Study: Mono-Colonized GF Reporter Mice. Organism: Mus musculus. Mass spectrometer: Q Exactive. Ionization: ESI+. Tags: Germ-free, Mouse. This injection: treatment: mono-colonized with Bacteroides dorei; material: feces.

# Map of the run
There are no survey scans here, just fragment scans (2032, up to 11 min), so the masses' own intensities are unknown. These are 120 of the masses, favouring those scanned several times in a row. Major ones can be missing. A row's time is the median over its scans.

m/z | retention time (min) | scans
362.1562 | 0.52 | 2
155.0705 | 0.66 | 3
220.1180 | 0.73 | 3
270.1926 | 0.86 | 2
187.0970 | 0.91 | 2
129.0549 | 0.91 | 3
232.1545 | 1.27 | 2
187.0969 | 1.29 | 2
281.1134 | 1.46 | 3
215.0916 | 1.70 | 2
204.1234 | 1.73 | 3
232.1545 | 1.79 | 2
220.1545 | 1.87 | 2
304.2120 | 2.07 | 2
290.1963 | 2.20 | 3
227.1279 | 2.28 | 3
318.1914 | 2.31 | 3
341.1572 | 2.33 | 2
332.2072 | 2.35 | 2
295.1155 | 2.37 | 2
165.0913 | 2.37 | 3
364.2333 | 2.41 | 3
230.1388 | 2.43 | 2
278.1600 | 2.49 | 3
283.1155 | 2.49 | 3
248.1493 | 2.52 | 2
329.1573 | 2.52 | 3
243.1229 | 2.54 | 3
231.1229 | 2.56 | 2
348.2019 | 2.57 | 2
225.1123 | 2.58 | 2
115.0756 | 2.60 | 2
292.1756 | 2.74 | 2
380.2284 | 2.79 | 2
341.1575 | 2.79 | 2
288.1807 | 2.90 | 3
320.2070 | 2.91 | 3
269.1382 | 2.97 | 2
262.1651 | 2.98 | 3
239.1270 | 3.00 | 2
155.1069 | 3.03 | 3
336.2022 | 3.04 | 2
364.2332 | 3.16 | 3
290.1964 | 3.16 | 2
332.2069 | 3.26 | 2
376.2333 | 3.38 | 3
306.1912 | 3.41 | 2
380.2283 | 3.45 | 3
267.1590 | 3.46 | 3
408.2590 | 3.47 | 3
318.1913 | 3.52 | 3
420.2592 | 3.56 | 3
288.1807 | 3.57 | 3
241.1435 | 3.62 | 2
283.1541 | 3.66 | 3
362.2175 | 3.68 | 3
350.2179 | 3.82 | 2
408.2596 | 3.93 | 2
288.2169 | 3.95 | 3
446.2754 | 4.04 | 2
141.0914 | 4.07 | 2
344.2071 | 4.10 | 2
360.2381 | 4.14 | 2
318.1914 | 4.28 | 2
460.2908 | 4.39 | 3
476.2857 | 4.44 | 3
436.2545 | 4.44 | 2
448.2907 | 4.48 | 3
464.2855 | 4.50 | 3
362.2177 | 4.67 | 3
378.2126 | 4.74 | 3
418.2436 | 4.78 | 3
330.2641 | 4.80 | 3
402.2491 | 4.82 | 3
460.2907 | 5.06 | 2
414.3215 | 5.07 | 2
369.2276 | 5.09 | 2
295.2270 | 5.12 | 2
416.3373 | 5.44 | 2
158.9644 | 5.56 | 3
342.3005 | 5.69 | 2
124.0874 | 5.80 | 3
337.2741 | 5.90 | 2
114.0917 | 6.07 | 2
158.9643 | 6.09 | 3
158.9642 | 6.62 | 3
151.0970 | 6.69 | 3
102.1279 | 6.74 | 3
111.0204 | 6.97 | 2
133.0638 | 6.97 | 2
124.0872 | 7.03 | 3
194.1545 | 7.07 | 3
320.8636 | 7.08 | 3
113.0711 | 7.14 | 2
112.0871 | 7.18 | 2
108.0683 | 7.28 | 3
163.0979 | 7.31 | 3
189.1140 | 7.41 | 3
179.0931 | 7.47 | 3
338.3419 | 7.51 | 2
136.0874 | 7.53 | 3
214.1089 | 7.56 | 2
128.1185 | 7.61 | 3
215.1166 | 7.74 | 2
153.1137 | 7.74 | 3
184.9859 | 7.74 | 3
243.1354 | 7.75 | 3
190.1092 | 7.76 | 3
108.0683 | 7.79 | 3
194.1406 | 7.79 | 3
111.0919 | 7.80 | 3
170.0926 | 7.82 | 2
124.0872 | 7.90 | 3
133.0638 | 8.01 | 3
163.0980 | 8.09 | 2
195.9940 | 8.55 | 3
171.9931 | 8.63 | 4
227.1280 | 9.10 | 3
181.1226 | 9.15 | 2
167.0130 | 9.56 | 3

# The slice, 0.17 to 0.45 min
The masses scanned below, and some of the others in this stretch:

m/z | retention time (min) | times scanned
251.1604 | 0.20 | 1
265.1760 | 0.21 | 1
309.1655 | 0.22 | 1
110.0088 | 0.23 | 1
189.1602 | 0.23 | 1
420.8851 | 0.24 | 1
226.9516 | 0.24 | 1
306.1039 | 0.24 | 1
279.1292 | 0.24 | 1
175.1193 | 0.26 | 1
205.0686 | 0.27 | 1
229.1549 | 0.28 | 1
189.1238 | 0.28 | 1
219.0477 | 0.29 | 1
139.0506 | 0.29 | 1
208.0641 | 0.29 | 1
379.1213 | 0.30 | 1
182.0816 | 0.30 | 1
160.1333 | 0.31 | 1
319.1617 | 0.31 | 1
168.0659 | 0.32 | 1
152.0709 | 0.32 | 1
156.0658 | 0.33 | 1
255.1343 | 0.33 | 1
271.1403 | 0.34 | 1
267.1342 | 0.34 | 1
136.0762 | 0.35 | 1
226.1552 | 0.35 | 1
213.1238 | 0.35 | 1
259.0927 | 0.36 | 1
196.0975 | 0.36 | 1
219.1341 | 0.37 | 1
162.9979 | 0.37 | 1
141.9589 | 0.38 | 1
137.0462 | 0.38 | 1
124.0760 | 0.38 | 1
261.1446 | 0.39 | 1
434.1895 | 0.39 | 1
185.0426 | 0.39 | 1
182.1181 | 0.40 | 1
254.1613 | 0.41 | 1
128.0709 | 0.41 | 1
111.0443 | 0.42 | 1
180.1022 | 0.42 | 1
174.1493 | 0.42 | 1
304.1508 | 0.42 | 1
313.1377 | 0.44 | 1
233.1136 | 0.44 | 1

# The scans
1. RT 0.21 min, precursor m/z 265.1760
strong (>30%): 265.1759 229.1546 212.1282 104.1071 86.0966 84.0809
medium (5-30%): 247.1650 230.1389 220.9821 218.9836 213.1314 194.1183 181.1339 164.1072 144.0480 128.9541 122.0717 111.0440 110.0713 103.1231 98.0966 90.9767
Ion C11H25N2O5+, likely [M+H]+ of C11H24N2O5; structure open. (p = 0.95). Likely class: Organooxygen compounds.
Structure candidates for C11H24N2O5 [M+H]+, most likely first:
  NCCCCCNCC(=O)C(O)C(O)C(O)CO (in silico), p=13%
  NCCCCCNC(C=O)C(O)C(O)C(O)CO (in silico), p=3%
  other, p=84%

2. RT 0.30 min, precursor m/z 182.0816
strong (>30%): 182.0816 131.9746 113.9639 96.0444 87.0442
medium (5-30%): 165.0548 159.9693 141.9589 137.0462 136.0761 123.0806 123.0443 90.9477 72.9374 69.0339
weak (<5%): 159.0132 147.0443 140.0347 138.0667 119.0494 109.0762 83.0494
Precursor loses CH2O2 to 136.0761. Tentative composition C9H12NO3+.

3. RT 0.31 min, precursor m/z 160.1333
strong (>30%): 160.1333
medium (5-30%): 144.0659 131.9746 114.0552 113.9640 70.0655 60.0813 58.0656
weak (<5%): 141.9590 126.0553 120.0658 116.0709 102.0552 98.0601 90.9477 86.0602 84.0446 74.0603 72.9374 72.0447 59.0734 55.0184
Fragments: 84.0446 C4H6NO+, 72.0447 C3H6NO+, 70.0655 C4H8N+, 60.0813 C3H10N+, 58.0656 C3H8N+, 55.0184 C3H3O+. Composition C8H18NO2+; not identified further.

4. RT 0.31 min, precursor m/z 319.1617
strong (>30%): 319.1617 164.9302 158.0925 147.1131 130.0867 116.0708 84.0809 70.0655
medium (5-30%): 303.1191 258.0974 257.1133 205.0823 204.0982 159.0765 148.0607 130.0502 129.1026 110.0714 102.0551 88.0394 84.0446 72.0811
Ion C12H23N4O6+, likely [M+H]+ of C12H22N4O6; structure open. (p = 0.92)

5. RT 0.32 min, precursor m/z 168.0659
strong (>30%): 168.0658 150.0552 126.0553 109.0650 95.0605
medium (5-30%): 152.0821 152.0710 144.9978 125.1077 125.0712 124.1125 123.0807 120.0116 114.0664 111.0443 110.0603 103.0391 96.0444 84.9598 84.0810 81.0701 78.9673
Precursor loses H2O to 150.0552, C2H2O to 126.0553. Ion C8H10NO3+, likely [M+H]+ of C8H9NO3; structure open. (p = 0.76)

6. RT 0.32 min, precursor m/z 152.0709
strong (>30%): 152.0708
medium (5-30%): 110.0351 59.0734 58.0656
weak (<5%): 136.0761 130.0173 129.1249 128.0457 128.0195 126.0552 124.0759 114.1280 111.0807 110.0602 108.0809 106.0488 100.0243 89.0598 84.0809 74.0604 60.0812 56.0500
Precursor loses C2H2O to 110.0602, CO2 to 108.0809. Tentative composition C8H10NO2+.

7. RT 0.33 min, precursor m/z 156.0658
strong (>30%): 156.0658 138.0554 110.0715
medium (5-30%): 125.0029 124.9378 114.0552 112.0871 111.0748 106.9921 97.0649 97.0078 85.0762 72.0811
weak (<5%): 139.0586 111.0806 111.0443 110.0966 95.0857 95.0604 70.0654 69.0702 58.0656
Precursor loses H2O to 138.0554. Tentative composition C7H10NO3+. Possibly formed in the source.

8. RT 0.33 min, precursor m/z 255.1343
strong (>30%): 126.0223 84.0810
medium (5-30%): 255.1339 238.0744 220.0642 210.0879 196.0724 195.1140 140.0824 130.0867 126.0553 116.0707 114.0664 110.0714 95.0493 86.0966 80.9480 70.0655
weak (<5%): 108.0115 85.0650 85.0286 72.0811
Fragments: 195.1140 C10H15N2O2+, 130.0867 C6H12NO2+, 126.0553 C6H8NO2+, 116.0707 C5H10NO2+, 84.0810 C5H10N+, 70.0655 C4H8N+. Tentative composition C12H19N2O4+. (p = 0.56)

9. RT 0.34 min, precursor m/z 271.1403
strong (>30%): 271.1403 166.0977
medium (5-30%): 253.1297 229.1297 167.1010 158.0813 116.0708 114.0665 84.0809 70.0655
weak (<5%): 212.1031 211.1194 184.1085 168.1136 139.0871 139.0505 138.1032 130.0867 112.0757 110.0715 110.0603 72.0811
Precursor loses H2O to 253.1297, C2H2O to 229.1297. Fragments: 253.1297 C11H17N4O3+, 229.1297 C9H17N4O3+, 166.0977 C8H12N3O+, 116.0708 C5H10NO2+, 114.0665 C4H8N3O+, 70.0655 C4H8N+. [M+H]+ of C11H18N4O4; best candidate, uncertain: CC(=O)NC(CCCNc1nc(O)c(C)[nH]1)C(=O)O. (p = 0.53). Likely class: Carboxylic acids and derivatives.
Structure candidates for C11H18N4O4 [M+H]+, most likely first:
  CC(=O)NC(CCCNc1nc(O)c(C)[nH]1)C(=O)O, p=53%
  other, p=47%

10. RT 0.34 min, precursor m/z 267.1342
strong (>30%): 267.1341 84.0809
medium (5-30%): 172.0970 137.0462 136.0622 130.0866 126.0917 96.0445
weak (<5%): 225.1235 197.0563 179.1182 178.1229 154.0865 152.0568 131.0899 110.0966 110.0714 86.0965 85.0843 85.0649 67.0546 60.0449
Composition C13H19N2O4+; not identified further. (p = 0.94). Likely class: Carboxylic acids and derivatives. A better scan would help confirm this.
Structure candidates for C13H18N2O4 [M+H]+, most likely first:
  CC(=O)NC(CCCCn1ccc(=O)cc1)C(=O)O (in silico), p=10%
  CC(=O)NC(CCCC[n+]1cccc(O)c1)C(=O)[O-] (in silico), p=3%
  other, p=87%

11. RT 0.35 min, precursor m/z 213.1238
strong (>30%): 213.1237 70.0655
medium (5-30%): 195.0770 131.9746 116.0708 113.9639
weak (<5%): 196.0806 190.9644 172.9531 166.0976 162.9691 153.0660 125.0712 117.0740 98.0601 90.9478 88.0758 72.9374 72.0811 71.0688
Ion C10H17N2O3+, likely [M+H]+ of C10H16N2O3; structure open. (p = 0.88). Likely class: Carboxylic acids and derivatives. A better scan would help confirm this.
Structure candidates for C10H16N2O3 [M+H]+, most likely first:
  Pro-Pro, O=C(O)C1CCCN1C(=O)C1CCCN1, p=29%
  1-(2-aminopent-4-enoyl)pyrrolidine-2-carboxylic acid, C=CCC(N)C(=O)N1CCCC1C(=O)O, p=3%
  other, p=68%

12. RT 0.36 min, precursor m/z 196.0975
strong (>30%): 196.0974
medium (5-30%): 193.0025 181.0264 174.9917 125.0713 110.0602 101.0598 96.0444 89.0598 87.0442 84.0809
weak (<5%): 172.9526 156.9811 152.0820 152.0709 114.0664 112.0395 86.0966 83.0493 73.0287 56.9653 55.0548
Tentative composition C10H14NO3+. A better scan would help confirm this.

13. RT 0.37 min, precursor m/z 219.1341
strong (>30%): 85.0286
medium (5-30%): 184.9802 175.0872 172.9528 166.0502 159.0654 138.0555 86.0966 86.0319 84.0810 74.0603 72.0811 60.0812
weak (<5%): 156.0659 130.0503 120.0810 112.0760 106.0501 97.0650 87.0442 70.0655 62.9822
Ion C9H19N2O4+, likely [M+H]+ of C9H18N2O4; structure open. (p = 0.82)

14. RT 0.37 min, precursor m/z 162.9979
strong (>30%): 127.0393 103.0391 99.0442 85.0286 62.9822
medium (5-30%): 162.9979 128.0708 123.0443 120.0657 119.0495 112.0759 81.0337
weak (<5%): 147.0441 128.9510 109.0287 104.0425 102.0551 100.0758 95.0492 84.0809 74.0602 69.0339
Formula: undetermined. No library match.

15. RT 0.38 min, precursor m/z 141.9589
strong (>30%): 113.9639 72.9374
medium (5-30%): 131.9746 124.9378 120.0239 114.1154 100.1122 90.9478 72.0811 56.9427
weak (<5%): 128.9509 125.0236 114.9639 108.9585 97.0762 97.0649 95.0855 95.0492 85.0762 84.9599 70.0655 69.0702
Reads as inorganic or metal-containing ion. (p = 0.80)

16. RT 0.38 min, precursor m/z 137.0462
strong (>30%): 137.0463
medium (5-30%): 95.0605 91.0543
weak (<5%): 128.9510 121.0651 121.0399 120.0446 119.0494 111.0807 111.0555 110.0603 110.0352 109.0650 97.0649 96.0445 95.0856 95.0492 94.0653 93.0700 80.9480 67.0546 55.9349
Precursor loses HCN to 110.0352. Tentative composition C5H5N4O+.

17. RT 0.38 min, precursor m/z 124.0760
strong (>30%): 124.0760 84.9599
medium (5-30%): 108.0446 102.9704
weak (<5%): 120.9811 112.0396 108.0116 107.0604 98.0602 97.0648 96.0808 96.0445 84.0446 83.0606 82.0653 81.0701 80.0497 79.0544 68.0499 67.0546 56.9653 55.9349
Composition C7H10NO+; not identified further. Possibly formed in the source.

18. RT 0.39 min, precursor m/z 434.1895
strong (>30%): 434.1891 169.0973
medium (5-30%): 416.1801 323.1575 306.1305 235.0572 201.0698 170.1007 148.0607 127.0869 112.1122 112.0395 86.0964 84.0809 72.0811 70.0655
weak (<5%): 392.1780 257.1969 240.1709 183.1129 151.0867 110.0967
Precursor loses H2O to 416.1801, C2H2O to 392.1780. Ion C17H32N5O4S2+, likely [M+H]+ of C17H31N5O4S2; structure open. (p = 0.85) Likely class: Carboxylic acids and derivatives.

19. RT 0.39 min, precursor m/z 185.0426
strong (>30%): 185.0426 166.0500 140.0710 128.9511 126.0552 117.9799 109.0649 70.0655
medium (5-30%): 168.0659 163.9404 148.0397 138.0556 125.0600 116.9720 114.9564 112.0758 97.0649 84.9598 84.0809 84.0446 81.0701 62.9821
Formula: undetermined. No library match.

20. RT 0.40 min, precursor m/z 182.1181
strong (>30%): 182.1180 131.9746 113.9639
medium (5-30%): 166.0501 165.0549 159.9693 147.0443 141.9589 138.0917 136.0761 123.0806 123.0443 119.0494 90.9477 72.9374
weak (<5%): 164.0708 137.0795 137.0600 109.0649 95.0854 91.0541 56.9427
Precursor loses C2H6O to 136.0761, C3H9N to 123.0443. Tentative composition C10H16NO2+. This spectrum alone may not be enough to confirm it. Some main peaks are unassigned, so the spectrum may be mixed.

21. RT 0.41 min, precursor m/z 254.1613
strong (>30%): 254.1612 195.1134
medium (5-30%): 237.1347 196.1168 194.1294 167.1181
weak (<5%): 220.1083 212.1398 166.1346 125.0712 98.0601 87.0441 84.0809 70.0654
Tentatively Verpacamide A, NC(N)=NCCCC1NC(=O)C2CCCN2C1=O or a related isomer (C11H19N5O2, [M+H]+). (p = 0.60) Likely class: Carboxylic acids and derivatives.

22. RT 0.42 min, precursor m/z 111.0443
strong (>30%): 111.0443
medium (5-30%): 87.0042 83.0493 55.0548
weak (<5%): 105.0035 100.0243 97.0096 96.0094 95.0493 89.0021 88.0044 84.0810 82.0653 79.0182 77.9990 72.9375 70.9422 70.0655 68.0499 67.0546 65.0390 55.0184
Precursor loses CO to 83.0493. Assigned product ions: 83.0493 C5H7O+, 67.0546 C5H7+, 65.0390 C5H5+, 55.0548 C4H7+. Ion C6H7O2+, likely [M+H]+ of C6H6O2; structure open. (p = 0.80)

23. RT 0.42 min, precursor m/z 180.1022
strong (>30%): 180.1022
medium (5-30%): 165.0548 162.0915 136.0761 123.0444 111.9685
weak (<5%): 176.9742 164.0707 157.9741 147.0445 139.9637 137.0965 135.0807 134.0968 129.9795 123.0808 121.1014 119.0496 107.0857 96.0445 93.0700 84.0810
Precursor loses H2O to 162.0915, CH2O2 to 134.0968. Assigned ions: 162.0915 C10H12NO+, 136.0761 C8H10NO+, 123.0444 C7H7O2+, 119.0496 C8H7O+. Ion C10H14NO2+, likely [M+H]+ of C10H13NO2; structure open. (p = 0.73).
Structure candidates for C10H13NO2 [M+H]+, most likely first:
  fusaric acid, CCCCc1ccc(C(=O)O)nc1, p=6%
  CC(O)=C1CC(=O)C2=C1CCCN2, p=5%
  other, p=89%

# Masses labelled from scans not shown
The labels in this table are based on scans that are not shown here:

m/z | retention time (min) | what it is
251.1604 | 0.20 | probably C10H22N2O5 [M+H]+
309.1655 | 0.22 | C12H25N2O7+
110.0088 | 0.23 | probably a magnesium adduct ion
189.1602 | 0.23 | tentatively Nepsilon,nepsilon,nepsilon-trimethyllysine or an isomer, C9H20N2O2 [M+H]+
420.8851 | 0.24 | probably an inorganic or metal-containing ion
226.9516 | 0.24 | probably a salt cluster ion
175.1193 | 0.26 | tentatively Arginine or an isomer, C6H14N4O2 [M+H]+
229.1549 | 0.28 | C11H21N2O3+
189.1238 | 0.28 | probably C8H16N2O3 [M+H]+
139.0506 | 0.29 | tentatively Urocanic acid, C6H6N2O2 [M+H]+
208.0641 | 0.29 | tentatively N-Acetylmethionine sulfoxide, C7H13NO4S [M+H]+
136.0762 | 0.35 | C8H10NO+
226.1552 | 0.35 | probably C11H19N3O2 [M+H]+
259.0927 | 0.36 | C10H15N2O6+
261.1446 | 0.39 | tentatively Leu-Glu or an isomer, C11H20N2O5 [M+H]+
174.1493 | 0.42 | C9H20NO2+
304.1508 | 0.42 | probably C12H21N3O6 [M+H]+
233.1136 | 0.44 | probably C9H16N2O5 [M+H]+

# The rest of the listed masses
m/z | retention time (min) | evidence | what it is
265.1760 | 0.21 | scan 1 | probably C11H24N2O5 [M+H]+
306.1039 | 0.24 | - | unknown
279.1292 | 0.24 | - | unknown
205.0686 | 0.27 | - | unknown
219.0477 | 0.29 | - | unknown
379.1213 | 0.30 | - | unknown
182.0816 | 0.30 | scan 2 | tentatively C9H12NO3+
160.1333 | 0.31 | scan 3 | probably C8H18NO2+
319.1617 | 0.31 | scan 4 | probably C12H22N4O6 [M+H]+
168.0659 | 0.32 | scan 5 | probably C8H9NO3 [M+H]+
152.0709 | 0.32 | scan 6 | tentatively C8H10NO2+
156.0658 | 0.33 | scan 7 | tentatively C7H10NO3+
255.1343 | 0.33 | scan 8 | tentatively C12H19N2O4+
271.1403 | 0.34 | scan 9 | tentatively CC(=O)NC(CCCNc1nc(O)c(C)[nH]1)C(=O)O, C11H18N4O4 [M+H]+
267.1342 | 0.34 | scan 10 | probably C13H19N2O4+
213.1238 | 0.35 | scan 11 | probably C10H16N2O3 [M+H]+
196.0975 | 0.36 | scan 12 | tentatively C10H14NO3+
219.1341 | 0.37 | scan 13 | probably C9H18N2O4 [M+H]+
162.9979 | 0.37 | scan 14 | unknown
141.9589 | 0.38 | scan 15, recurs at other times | probably an inorganic or metal-containing ion (perhaps background, or a peak's tail)
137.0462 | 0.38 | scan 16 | tentatively C5H5N4O+
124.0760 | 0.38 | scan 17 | probably C7H10NO+
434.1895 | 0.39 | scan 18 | probably C17H31N5O4S2 [M+H]+
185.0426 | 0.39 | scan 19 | unknown
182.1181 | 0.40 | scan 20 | tentatively C10H16NO2+ (the spectrum may be mixed)
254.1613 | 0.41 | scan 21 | tentatively Verpacamide A or an isomer, C11H19N5O2 [M+H]+
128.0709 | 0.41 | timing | probably [M+NH4]+ of the molecule that gives 111.0443 (C6H6O2)
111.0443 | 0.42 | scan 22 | probably C6H6O2 [M+H]+
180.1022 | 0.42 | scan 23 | probably C10H13NO2 [M+H]+
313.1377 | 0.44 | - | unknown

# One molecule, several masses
- At 0.42 min, 2 masses probably come from one molecule, C6H6O2: 111.0443 [M+H]+ and 128.0709 [M+NH4]+.